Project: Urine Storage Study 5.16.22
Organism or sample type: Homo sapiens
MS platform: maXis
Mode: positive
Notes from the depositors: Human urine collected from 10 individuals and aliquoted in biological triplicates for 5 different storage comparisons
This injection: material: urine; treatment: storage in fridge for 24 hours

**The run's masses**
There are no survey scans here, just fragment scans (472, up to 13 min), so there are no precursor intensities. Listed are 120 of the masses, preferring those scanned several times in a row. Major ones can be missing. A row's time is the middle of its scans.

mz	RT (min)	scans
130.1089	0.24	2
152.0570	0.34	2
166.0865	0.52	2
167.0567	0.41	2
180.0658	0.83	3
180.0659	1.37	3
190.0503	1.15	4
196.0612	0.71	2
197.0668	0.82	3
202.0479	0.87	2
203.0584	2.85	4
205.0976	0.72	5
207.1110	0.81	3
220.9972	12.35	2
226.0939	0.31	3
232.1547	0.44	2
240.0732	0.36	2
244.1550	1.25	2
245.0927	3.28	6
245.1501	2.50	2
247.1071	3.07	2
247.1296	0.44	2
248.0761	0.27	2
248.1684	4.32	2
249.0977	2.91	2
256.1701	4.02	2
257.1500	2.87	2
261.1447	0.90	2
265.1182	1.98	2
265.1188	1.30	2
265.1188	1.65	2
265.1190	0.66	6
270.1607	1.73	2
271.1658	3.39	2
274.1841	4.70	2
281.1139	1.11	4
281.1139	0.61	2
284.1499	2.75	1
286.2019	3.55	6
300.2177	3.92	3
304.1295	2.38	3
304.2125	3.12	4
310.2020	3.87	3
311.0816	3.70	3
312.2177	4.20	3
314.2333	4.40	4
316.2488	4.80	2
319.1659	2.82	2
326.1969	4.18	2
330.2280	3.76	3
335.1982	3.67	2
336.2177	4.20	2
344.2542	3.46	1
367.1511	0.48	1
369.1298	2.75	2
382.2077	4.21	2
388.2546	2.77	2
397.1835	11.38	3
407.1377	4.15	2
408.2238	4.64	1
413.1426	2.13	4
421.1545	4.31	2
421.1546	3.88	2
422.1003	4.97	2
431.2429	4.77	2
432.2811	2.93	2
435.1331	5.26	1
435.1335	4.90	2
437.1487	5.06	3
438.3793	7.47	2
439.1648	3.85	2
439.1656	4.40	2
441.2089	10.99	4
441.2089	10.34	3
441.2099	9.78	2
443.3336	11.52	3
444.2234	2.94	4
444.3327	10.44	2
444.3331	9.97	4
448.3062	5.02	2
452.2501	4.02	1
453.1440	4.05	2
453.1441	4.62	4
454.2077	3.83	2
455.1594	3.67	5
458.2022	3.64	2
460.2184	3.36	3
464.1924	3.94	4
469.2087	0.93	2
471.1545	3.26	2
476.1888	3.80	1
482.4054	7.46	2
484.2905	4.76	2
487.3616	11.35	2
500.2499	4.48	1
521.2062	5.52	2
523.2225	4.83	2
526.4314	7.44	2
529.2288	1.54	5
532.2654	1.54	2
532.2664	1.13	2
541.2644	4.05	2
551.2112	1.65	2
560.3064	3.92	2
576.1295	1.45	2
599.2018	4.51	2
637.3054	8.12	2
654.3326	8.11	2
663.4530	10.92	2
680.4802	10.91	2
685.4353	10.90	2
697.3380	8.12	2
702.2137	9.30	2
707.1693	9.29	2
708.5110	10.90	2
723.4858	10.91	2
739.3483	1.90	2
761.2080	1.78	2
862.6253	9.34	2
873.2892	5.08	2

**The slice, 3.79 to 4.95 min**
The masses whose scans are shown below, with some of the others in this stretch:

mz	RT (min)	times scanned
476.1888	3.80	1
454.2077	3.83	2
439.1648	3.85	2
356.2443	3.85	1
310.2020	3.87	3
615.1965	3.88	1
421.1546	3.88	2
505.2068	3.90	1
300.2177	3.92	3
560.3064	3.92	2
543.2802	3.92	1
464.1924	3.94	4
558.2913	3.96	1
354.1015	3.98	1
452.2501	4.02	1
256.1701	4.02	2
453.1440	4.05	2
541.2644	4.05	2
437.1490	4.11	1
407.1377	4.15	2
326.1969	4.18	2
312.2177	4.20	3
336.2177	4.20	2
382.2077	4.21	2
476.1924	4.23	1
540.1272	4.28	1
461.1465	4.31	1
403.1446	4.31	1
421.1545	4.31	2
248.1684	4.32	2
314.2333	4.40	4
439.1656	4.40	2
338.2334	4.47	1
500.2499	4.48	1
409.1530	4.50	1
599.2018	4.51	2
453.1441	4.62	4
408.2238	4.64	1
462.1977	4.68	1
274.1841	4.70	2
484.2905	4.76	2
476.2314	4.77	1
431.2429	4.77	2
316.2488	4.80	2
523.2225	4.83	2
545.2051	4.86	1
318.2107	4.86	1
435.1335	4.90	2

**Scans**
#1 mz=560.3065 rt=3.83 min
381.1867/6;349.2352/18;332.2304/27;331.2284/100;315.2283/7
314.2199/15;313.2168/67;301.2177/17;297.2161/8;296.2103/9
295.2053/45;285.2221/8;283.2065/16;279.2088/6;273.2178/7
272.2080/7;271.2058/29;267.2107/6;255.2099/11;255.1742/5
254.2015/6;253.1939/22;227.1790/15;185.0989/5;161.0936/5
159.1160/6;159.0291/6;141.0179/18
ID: C27H46NO11+; most likely C27H42O11 as [M+NH4]+. No structure assigned.

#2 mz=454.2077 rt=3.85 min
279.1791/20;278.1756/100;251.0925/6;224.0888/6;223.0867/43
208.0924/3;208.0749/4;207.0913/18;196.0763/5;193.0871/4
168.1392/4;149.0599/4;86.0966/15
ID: C22H32NO9+; most likely C22H31NO9 as [M+H]+. No structure assigned. Confidence 0.89.
Fragment ions: 278.1756 C16H24NO3+ | 251.0925 C13H15O5+ | 196.0763 C13H10NO+ | 193.0871 C11H13O3+ | 168.1392 C10H18NO+ | 149.0599 C9H9O2+ | 86.0966 C5H12N+
Candidates for C22H31NO9 [M+H]+, with the chance of each: O=C(O)C1OC(Oc2cc(CCCCC(=O)N3CCCCC3)ccc2O)C(O)C(O)C1O (in silico): 0.11 | O=C(O)C1OC(Oc2ccc(CCCCC(=O)N3CCCCC3)cc2O)C(O)C(O)C1O (in silico): 0.09 | other: 0.80

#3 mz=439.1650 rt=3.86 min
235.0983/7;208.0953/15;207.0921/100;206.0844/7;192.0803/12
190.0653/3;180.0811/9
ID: Tentatively CC(O)CCc1nc(Cl)c(CO)n1Cc1ccc(-c2ccccc2-c2nn[nH]n2)cc1 or a related isomer (C22H23ClN6O2, [M+H]+). Confidence 0.52.
Fragment ions: 235.0983 C14H11N4+ | 207.0921 C14H11N2+ | 192.0803 C14H10N+ | 180.0811 C13H10N+
Candidates for C22H23ClN6O2 [M+H]+, with the chance of each: CC(O)CCc1nc(Cl)c(CO)n1Cc1ccc(-c2ccccc2-c2nn[nH]n2)cc1: 0.41 | CCCC(O)c1nc(Cl)c(CO)n1Cc1ccc(-c2ccccc2-c2nn[nH]n2)cc1: 0.06 | other: 0.53

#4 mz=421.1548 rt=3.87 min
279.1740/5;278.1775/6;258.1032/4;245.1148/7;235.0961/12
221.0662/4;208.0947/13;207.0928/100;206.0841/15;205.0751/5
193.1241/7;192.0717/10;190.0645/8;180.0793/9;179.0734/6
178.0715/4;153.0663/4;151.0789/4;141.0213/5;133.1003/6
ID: Appears at about the same time as scan 3, and together they fit one molecule, C22H23ClN6O2, as [M+H]+ there and [M+H-H2O]+ here. Without that clue: [M+H]+ of C22H21ClN6O, probably Losartan Carboxaldehyde, CCCCc1nc(Cl)c(C=O)n1Cc1ccc(-c2ccccc2-c2nn[nH]n2)cc1. Confidence 0.81. Likely class: Azoles.
Fragment ions: 258.1032 C17H12N3+ | 245.1148 C11H13N6O+ | 206.0841 C14H10N2+• | 190.0645 C14H8N+ | 141.0213 C6H6ClN2+
Candidates for C22H21ClN6O [M+H]+, with the chance of each: Losartan Carboxaldehyde, CCCCc1nc(Cl)c(C=O)n1Cc1ccc(-c2ccccc2-c2nn[nH]n2)cc1: 0.81 | other: 0.19

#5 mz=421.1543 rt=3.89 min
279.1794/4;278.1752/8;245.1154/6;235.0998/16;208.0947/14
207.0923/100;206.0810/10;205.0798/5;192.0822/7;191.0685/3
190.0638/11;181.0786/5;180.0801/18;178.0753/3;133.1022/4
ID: Elutes with scan 3, and the two masses fit one molecule, C22H23ClN6O2, as [M+H]+ there and [M+H-H2O]+ here. Without that clue: [M+H]+ of C22H21ClN6O, probably Losartan Carboxaldehyde, CCCCc1nc(Cl)c(C=O)n1Cc1ccc(-c2ccccc2-c2nn[nH]n2)cc1. Confidence 0.81. Likely class: Azoles.
Fragment ions: 245.1154 C11H13N6O+ | 235.0998 C13H16ClN2+ | 207.0923 C14H11N2+ | 206.0810 C6H13ClN5O+ | 181.0786 C11H14Cl+ | 180.0801 C13H10N+ | 133.1022 C10H13+
Candidates for C22H21ClN6O [M+H]+, with the chance of each: Losartan Carboxaldehyde, CCCCc1nc(Cl)c(C=O)n1Cc1ccc(-c2ccccc2-c2nn[nH]n2)cc1: 0.81 | other: 0.19

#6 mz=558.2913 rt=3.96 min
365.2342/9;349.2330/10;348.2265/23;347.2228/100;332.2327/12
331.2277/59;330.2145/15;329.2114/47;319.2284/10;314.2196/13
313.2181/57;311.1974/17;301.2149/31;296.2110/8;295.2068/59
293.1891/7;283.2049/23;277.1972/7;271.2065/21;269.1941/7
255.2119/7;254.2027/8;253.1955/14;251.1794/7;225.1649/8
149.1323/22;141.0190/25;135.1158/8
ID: C27H44NO11+; most likely C27H40O11 as [M+NH4]+. No structure assigned. Confidence 0.84. Likely class: Steroids and steroid derivatives.
Fragment ions: 347.2228 C21H31O4+ | 331.2277 C21H31O3+ | 329.2114 C21H29O3+ | 295.2068 C21H27O+ | 271.2065 C19H27O+ | 255.2119 C19H27+ | 253.1955 C19H25+ | 251.1794 C19H23+ | 225.1649 C17H21+ | 149.1323 C11H17+ | 141.0190 C6H5O4+

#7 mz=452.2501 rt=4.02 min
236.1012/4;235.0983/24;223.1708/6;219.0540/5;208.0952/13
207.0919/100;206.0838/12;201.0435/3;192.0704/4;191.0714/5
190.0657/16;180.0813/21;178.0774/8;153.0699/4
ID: Ion formula C20H38NO10+; adduct and structure open. This scan alone may not settle the call. Much of the strong signal is not assigned to this ion.

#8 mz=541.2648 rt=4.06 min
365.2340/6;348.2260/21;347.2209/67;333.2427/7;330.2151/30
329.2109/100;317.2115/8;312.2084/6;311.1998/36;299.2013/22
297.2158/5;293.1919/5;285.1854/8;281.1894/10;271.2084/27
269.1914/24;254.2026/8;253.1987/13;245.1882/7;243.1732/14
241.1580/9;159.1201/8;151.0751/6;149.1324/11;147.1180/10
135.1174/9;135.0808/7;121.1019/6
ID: Tentatively CC12CCC(OC3OC(C(=O)O)C(O)C(O)C3O)CC1CCC1C2C(=O)CC2(C)C1CCC2(O)C(=O)CO or a related isomer (C27H40O11, [M+H]+). Confidence 0.51. Likely class: Steroids and steroid derivatives.
Fragment ions: 347.2209 C21H31O4+ | 333.2427 C21H33O3+ | 329.2109 C21H29O3+ | 317.2115 C20H29O3+ | 311.1998 C21H27O2+ | 299.2013 C20H27O2+ | 285.1854 C19H25O2+ | 281.1894 C20H25O+ | 241.1580 C17H21O+ | 151.0751 C9H11O2+ | 149.1324 C11H17+ | 135.1174 C10H15+ | 135.0808 C9H11O+ | 121.1019 C9H13+
Candidates for C27H40O11 [M+H]+, with the chance of each: CC12CCC(OC3OC(C(=O)O)C(O)C(O)C3O)CC1CCC1C2C(=O)CC2(C)C1CCC2(O)C(=O)CO: 0.33 | CC12CCC(O)CC1CCC1C2C(=O)CC2(C)C1CCC2(O)C(=O)COC1OC(C(=O)O)C(O)C(O)C1O: 0.23 | other: 0.44

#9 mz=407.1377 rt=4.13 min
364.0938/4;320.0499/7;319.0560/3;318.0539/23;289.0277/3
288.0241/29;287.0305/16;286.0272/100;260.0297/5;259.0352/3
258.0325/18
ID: [M+H]+ of C20H23ClN2O5: Amlodipine metabolite M9, CCOC(=O)c1c(COCCN)nc(C)c(C(=O)OC)c1-c1ccccc1Cl. Much of the strong signal is not assigned to this ion.

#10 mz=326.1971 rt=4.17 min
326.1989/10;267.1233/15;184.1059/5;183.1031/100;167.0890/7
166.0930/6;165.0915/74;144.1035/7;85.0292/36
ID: Ion formula probably C17H28NO5+. This spectrum alone may not be enough to confirm it. Confidence 0.71.
Fragment ions: 326.1989 C17H28NO5+ precursor | 267.1233 C14H19O5+ (loss of C3H9N) | 165.0915 C10H13O2+ | 85.0292 C4H5O2+

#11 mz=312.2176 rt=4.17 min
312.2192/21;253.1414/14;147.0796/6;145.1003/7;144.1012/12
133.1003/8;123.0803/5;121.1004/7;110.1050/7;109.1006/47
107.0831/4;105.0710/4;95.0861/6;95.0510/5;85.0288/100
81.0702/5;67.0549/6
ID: Ion formula C17H30NO4+; adduct and structure open. Confidence 0.97. Likely class: Fatty Acyls. This scan alone may not settle the call.
Fragment ions: 312.2192 C17H30NO4+ precursor | 144.1012 C7H14NO2+ | 123.0803 C8H11O+ | 121.1004 C9H13+ | 109.1006 C8H13+ | 95.0861 C7H11+ | 85.0288 C4H5O2+ | 81.0702 C6H9+ | 67.0549 C5H7+

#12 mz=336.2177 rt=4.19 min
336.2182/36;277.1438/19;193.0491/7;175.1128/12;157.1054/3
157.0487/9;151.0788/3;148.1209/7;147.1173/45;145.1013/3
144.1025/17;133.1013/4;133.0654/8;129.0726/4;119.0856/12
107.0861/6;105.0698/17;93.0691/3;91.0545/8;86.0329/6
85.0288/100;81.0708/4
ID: Tentatively the lipid CAR 12:4 (C19H29NO4, [M+H]+). Confidence 0.63.
Fragment ions: 336.2182 C19H30NO4+ precursor | 277.1438 C16H21O4+ (loss of C3H9N) | 193.0491 C10H9O4+ | 175.1128 C12H15O+ | 157.0487 C7H9O4+ | 147.1173 C11H15+ | 144.1025 C7H14NO2+ | 133.1013 C10H13+ | 133.0654 C9H9O+ | 119.0856 C9H11+ | 107.0861 C8H11+ | 105.0698 C8H9+ | 91.0545 C7H7+ | 85.0288 C4H5O2+

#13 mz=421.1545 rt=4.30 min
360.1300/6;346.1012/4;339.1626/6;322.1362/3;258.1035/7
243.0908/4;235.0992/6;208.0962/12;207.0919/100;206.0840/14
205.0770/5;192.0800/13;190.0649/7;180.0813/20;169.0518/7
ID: [M+H]+, C22H21ClN6O, CCCCc1nc(Cl)c(C=O)n1Cc1ccc(-c2ccccc2-c2nn[nH]n2)cc1, Losartan Carboxaldehyde [level 2] No standard was run, so an isomer is possible. Class: Organoheterocyclic compounds / Azoles.
Fragment ions: 258.1035 C17H12N3+ | 235.0992 C13H16ClN2+ | 207.0919 C14H11N2+ | 206.0840 C14H10N2+• | 205.0770 C14H9N2+ | 192.0800 C14H10N+ | 190.0649 C14H8N+ | 180.0813 C13H10N+ | 169.0518 C9H5N4+

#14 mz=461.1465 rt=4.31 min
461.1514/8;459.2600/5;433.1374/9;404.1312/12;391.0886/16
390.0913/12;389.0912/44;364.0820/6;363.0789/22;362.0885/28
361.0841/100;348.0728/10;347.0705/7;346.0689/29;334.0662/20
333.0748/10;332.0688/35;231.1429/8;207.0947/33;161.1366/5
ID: Ion formula probably C22H23ClN6NaO2+.

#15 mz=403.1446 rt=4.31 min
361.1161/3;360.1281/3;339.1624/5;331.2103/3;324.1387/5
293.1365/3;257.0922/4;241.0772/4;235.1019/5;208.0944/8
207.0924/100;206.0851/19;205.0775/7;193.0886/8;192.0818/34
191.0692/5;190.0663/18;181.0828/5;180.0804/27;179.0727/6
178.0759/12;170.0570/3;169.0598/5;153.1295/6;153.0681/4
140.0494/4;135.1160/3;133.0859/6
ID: Elutes with scan 13, and the two masses fit one molecule, C22H21ClN6O, as [M+H]+ there and [M+H-H2O]+ here. So this ion is probably C22H20ClN6+.
Fragment ions: 207.0924 C14H11N2+ | 206.0851 C13H15Cl+• | 205.0775 C13H14Cl+ | 192.0818 C14H10N+ | 180.0804 C13H10N+ | 140.0494 C10H6N+
Candidates, with the chance of each: CCC=Cc1nc(Cl)c(CO)n1Cc1ccc(-c2ccccc2-c2nn[nH]n2)cc1 as [M+H-H2O]+: 0.16 | C#CCCc1nc(Cl)c(C)n1Cc1ccc(-c2ccccc2-c2nn[nH]n2)cc1 as [M+H]+ (in silico): 0.07 | other: 0.77

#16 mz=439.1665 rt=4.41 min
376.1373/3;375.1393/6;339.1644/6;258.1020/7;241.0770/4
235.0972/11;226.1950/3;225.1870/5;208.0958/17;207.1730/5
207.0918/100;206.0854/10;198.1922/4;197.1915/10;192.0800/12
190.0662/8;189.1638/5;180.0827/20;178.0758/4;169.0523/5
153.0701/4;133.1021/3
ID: Tentatively CC(O)CCc1nc(Cl)c(CO)n1Cc1ccc(-c2ccccc2-c2nn[nH]n2)cc1 or a related isomer (C22H23ClN6O2, [M+H]+). Confidence 0.52.
Fragment ions: 258.1020 C17H12N3+ | 235.0972 C14H11N4+ | 207.0918 C14H11N2+ | 206.0854 C13H15Cl+• | 192.0800 C14H10N+ | 190.0662 C14H8N+ | 189.1638 C14H21+ | 169.0523 C8H10ClN2+ | 153.0701 C12H9+
Candidates for C22H23ClN6O2 [M+H]+, with the chance of each: CC(O)CCc1nc(Cl)c(CO)n1Cc1ccc(-c2ccccc2-c2nn[nH]n2)cc1: 0.41 | CCCC(O)c1nc(Cl)c(CO)n1Cc1ccc(-c2ccccc2-c2nn[nH]n2)cc1: 0.06 | other: 0.53

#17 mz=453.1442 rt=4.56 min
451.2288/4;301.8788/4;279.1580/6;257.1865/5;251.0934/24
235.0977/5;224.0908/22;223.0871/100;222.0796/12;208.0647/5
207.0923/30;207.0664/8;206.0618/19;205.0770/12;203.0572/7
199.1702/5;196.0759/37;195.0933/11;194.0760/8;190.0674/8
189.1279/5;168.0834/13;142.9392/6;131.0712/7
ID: C22H22ClN6O3+; most likely C22H21ClN6O3 as [M+H]+. No structure assigned. Confidence 0.90. Likely class: Benzene and substituted derivatives.
Fragment ions: 251.0934 C14H11N4O+ | 235.0977 C14H11N4+ | 223.0871 C14H11N2O+ | 222.0796 C11H13ClN3+ | 207.0923 C14H11N2+ | 206.0618 C11H11ClN2+• | 205.0770 C14H9N2+ | 203.0572 C9H7N4O2+ | 196.0759 C13H10NO+ | 195.0933 C12H16Cl+ | 189.1279 C13H17O+ | 131.0712 C6H11O3+
Candidates for C22H21ClN6O3 [M+H]+, with the chance of each: CCCCc1nc(Cl)c(C(=O)O)n1Cc1ccc(-c2ccccc2-c2nn[nH]n2)c(O)c1 (in silico): 0.09 | CCCCc1nc(Cl)c(C(=O)O)n1Cc1ccc(-c2ccc(O)cc2-c2nn[nH]n2)cc1: 0.08 | CCCCc1nc(Cl)c(C(=O)O)n1Cc1ccc(-c2cc(O)ccc2-c2nn[nH]n2)cc1 (in silico): 0.04 | other: 0.79

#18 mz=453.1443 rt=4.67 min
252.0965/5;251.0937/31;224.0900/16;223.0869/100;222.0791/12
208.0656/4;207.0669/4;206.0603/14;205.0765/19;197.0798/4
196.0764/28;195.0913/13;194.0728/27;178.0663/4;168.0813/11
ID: C22H22ClN6O3+; most likely C22H21ClN6O3 as [M+H]+. No structure assigned. Confidence 0.94. Likely class: Benzene and substituted derivatives.
Fragment ions: 251.0937 C14H11N4O+ | 223.0869 C14H11N2O+ | 222.0791 C11H13ClN3+ | 207.0669 C12H7N4+ | 206.0603 C14H8NO+ | 205.0765 C14H9N2+ | 196.0764 C13H10NO+ | 195.0913 C13H11N2+ | 194.0728 C11H13ClN+ | 178.0663 C13H8N+ | 168.0813 C12H10N+
Candidates for C22H21ClN6O3 [M+H]+, with the chance of each: CCCCc1nc(Cl)c(C(=O)O)n1Cc1ccc(-c2ccccc2-c2nn[nH]n2)c(O)c1 (in silico): 0.09 | CCCCc1nc(Cl)c(C(=O)O)n1Cc1ccc(-c2ccc(O)cc2-c2nn[nH]n2)cc1: 0.08 | CCCCc1nc(Cl)c(C(=O)O)n1Cc1ccc(-c2cc(O)ccc2-c2nn[nH]n2)cc1 (in silico): 0.04 | other: 0.79

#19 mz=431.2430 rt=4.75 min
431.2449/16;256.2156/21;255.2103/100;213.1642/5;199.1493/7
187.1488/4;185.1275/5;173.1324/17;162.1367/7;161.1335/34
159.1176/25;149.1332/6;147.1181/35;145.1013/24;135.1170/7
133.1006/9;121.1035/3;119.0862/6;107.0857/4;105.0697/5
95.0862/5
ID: [M+H-2H2O]+ of C25H38O8; probably Androsterone glucuronide, CC12CCC3C(CCC4CC(OC5OC(C(=O)O)C(O)C(O)C5O)CCC43C)C1CCC2=O or a near isomer. Confidence 0.82. Likely class: Steroids and steroid derivatives.
Fragment ions: 431.2449 C25H35O6+ precursor | 255.2103 C19H27+ | 213.1642 C16H21+ | 199.1493 C15H19+ | 173.1324 C13H17+ | 161.1335 C12H17+ | 159.1176 C12H15+ | 149.1332 C11H17+ | 145.1013 C11H13+ | 135.1170 C10H15+ | 133.1006 C10H13+ | 119.0862 C9H11+ | 107.0857 C8H11+ | 105.0697 C8H9+ | 95.0862 C7H11+

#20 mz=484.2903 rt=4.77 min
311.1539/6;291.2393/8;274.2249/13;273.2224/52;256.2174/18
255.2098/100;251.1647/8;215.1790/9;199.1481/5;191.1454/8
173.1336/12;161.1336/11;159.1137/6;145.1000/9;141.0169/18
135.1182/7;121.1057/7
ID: Elutes with scan 19, and the two masses fit one molecule, C25H38O8, as [M+H-2H2O]+ there and [M+NH4]+ here. That would make the ion C25H42NO8+.

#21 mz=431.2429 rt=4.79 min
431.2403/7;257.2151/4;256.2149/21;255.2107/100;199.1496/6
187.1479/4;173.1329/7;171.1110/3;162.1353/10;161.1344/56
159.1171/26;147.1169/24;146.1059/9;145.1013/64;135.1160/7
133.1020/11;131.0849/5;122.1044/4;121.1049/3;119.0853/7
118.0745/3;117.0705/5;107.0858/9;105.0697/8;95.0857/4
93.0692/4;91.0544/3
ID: [M+H-2H2O]+ of C25H38O8; probably Androsterone glucuronide, CC12CCC3C(CCC4CC(OC5OC(C(=O)O)C(O)C(O)C5O)CCC43C)C1CCC2=O or a near isomer. Confidence 0.81. Likely class: Steroids and steroid derivatives.
Fragment ions: 431.2403 C25H35O6+ precursor | 255.2107 C19H27+ | 187.1479 C14H19+ | 173.1329 C13H17+ | 159.1171 C12H15+ | 147.1169 C11H15+ | 145.1013 C11H13+ | 133.1020 C10H13+ | 131.0849 C10H11+ | 119.0853 C9H11+ | 117.0705 C9H9+ | 107.0858 C8H11+ | 105.0697 C8H9+ | 95.0857 C7H11+

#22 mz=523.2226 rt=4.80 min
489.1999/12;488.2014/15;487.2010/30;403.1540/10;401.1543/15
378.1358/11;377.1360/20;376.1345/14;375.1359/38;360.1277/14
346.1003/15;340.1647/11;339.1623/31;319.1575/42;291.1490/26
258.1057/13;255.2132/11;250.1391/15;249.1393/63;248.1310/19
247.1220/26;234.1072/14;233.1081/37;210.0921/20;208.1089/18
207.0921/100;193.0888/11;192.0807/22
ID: Neutral losses: 2 H2O to 487.2010. Candidate ion formulas, none certain: C24H35N4O7S+ 0.10. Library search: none.

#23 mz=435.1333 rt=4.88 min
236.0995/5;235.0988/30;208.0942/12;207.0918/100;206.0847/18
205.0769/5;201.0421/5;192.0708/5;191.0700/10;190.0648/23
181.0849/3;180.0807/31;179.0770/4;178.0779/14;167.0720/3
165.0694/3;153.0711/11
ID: C22H20ClN6O2+; most likely C22H19ClN6O2 as [M+H]+. No structure assigned. Confidence 0.81.
Fragment ions: 235.0988 C14H11N4+ | 207.0918 C14H11N2+ | 206.0847 C14H10N2+• | 205.0769 C14H9N2+ | 201.0421 C8H10ClN2O2+ | 190.0648 C14H8N+ | 180.0807 C13H10N+ | 178.0779 C14H10+•

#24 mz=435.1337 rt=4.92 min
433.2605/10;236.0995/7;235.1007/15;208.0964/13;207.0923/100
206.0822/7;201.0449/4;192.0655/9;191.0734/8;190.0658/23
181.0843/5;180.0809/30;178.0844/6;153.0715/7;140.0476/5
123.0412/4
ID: C22H20ClN6O2+; most likely C22H19ClN6O2 as [M+H]+. No structure assigned. Confidence 0.80.
Fragment ions: 207.0923 C14H11N2+ | 192.0655 C5H11ClN5O+ | 190.0658 C14H8N+ | 180.0809 C13H10N+ | 140.0476 C4H11ClNO2+

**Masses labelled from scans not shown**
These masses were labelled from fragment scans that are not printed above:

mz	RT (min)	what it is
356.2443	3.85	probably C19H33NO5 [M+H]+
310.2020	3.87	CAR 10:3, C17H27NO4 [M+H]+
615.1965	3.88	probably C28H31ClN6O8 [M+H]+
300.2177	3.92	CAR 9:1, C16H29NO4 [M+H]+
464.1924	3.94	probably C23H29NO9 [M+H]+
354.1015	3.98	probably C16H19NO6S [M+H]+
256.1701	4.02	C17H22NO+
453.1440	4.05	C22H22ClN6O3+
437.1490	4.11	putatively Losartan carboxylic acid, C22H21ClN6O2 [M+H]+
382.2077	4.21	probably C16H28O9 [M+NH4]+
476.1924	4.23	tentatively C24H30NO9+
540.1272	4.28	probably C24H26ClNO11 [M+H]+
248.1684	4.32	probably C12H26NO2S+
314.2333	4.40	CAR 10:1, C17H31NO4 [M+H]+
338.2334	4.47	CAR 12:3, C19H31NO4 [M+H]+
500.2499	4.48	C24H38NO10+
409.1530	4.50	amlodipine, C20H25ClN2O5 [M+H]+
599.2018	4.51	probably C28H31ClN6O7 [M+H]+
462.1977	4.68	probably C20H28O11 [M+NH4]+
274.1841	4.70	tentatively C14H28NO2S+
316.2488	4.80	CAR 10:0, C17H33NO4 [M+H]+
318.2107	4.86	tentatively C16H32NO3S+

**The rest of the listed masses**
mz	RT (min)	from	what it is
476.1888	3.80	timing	probably [M+Na]+ of the molecule that gives 454.2077 (C22H31NO9)
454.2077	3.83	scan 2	probably C22H31NO9 [M+H]+
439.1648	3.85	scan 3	tentatively CC(O)CCc1nc(Cl)c(CO)n1Cc1ccc(-c2ccccc2-c2nn[nH]n2)cc1 or an isomer, C22H23ClN6O2 [M+H]+
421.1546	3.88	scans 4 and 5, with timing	likely Losartan Carboxaldehyde, C22H21ClN6O [M+H]+, though it may just be [M+H-H2O]+ of the molecule that gives 439.1648 (C22H23ClN6O2)
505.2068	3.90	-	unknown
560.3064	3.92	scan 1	probably C27H42O11 [M+NH4]+
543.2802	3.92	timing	probably [M+H]+ of the molecule that gives 560.3064 (C27H42O11)
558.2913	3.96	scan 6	probably C27H40O11 [M+NH4]+
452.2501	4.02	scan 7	probably C20H38NO10+ (the spectrum may be mixed)
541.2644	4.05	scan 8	tentatively CC12CCC(OC3OC(C(=O)O)C(O)C(O)C3O)CC1CCC1C2C(=O)CC2(C)C1CCC2(O)C(=O)CO or an isomer, C27H40O11 [M+H]+
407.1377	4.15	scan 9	likely Amlodipine metabolite M9, C20H23ClN2O5 [M+H]+ (the spectrum may be mixed)
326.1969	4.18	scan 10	tentatively C17H28NO5+
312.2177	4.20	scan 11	probably C17H30NO4+
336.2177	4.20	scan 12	tentatively CAR 12:4, C19H29NO4 [M+H]+
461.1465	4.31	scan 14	tentatively C22H23ClN6NaO2+
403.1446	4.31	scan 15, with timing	probably [M+H-H2O]+ of the molecule that gives 421.1545 (putatively Losartan Carboxaldehyde)
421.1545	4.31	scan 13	putatively Losartan Carboxaldehyde, C22H21ClN6O [M+H]+
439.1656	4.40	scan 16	tentatively CC(O)CCc1nc(Cl)c(CO)n1Cc1ccc(-c2ccccc2-c2nn[nH]n2)cc1 or an isomer, C22H23ClN6O2 [M+H]+
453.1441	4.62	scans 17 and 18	probably C22H21ClN6O3 [M+H]+
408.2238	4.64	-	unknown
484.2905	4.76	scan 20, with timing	probably [M+NH4]+ of the molecule that gives 431.2429 (likely Androsterone glucuronide or an isomer)
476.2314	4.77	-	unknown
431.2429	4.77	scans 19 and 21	likely Androsterone glucuronide or an isomer, C25H38O8 [M+H-2H2O]+
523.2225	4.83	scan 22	unknown
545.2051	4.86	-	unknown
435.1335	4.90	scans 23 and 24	probably C22H19ClN6O2 [M+H]+

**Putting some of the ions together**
- At 3.83 min, 2 masses probably come from one molecule, C22H31NO9: 454.2077 [M+H]+ and 476.1888 [M+Na]+.
- At 3.92 min, 2 masses probably come from one molecule, C27H42O11: 560.3064 [M+NH4]+ and 543.2802 [M+H]+.
- At 4.31 min, 2 masses probably come from one molecule, putatively Losartan Carboxaldehyde (C22H21ClN6O): 421.1545 [M+H]+ and 403.1446 [M+H-H2O]+.
- At 4.77 min, 2 masses probably come from one molecule, likely Androsterone glucuronide or an isomer (C25H38O8): 431.2429 [M+H-2H2O]+ and 484.2905 [M+NH4]+.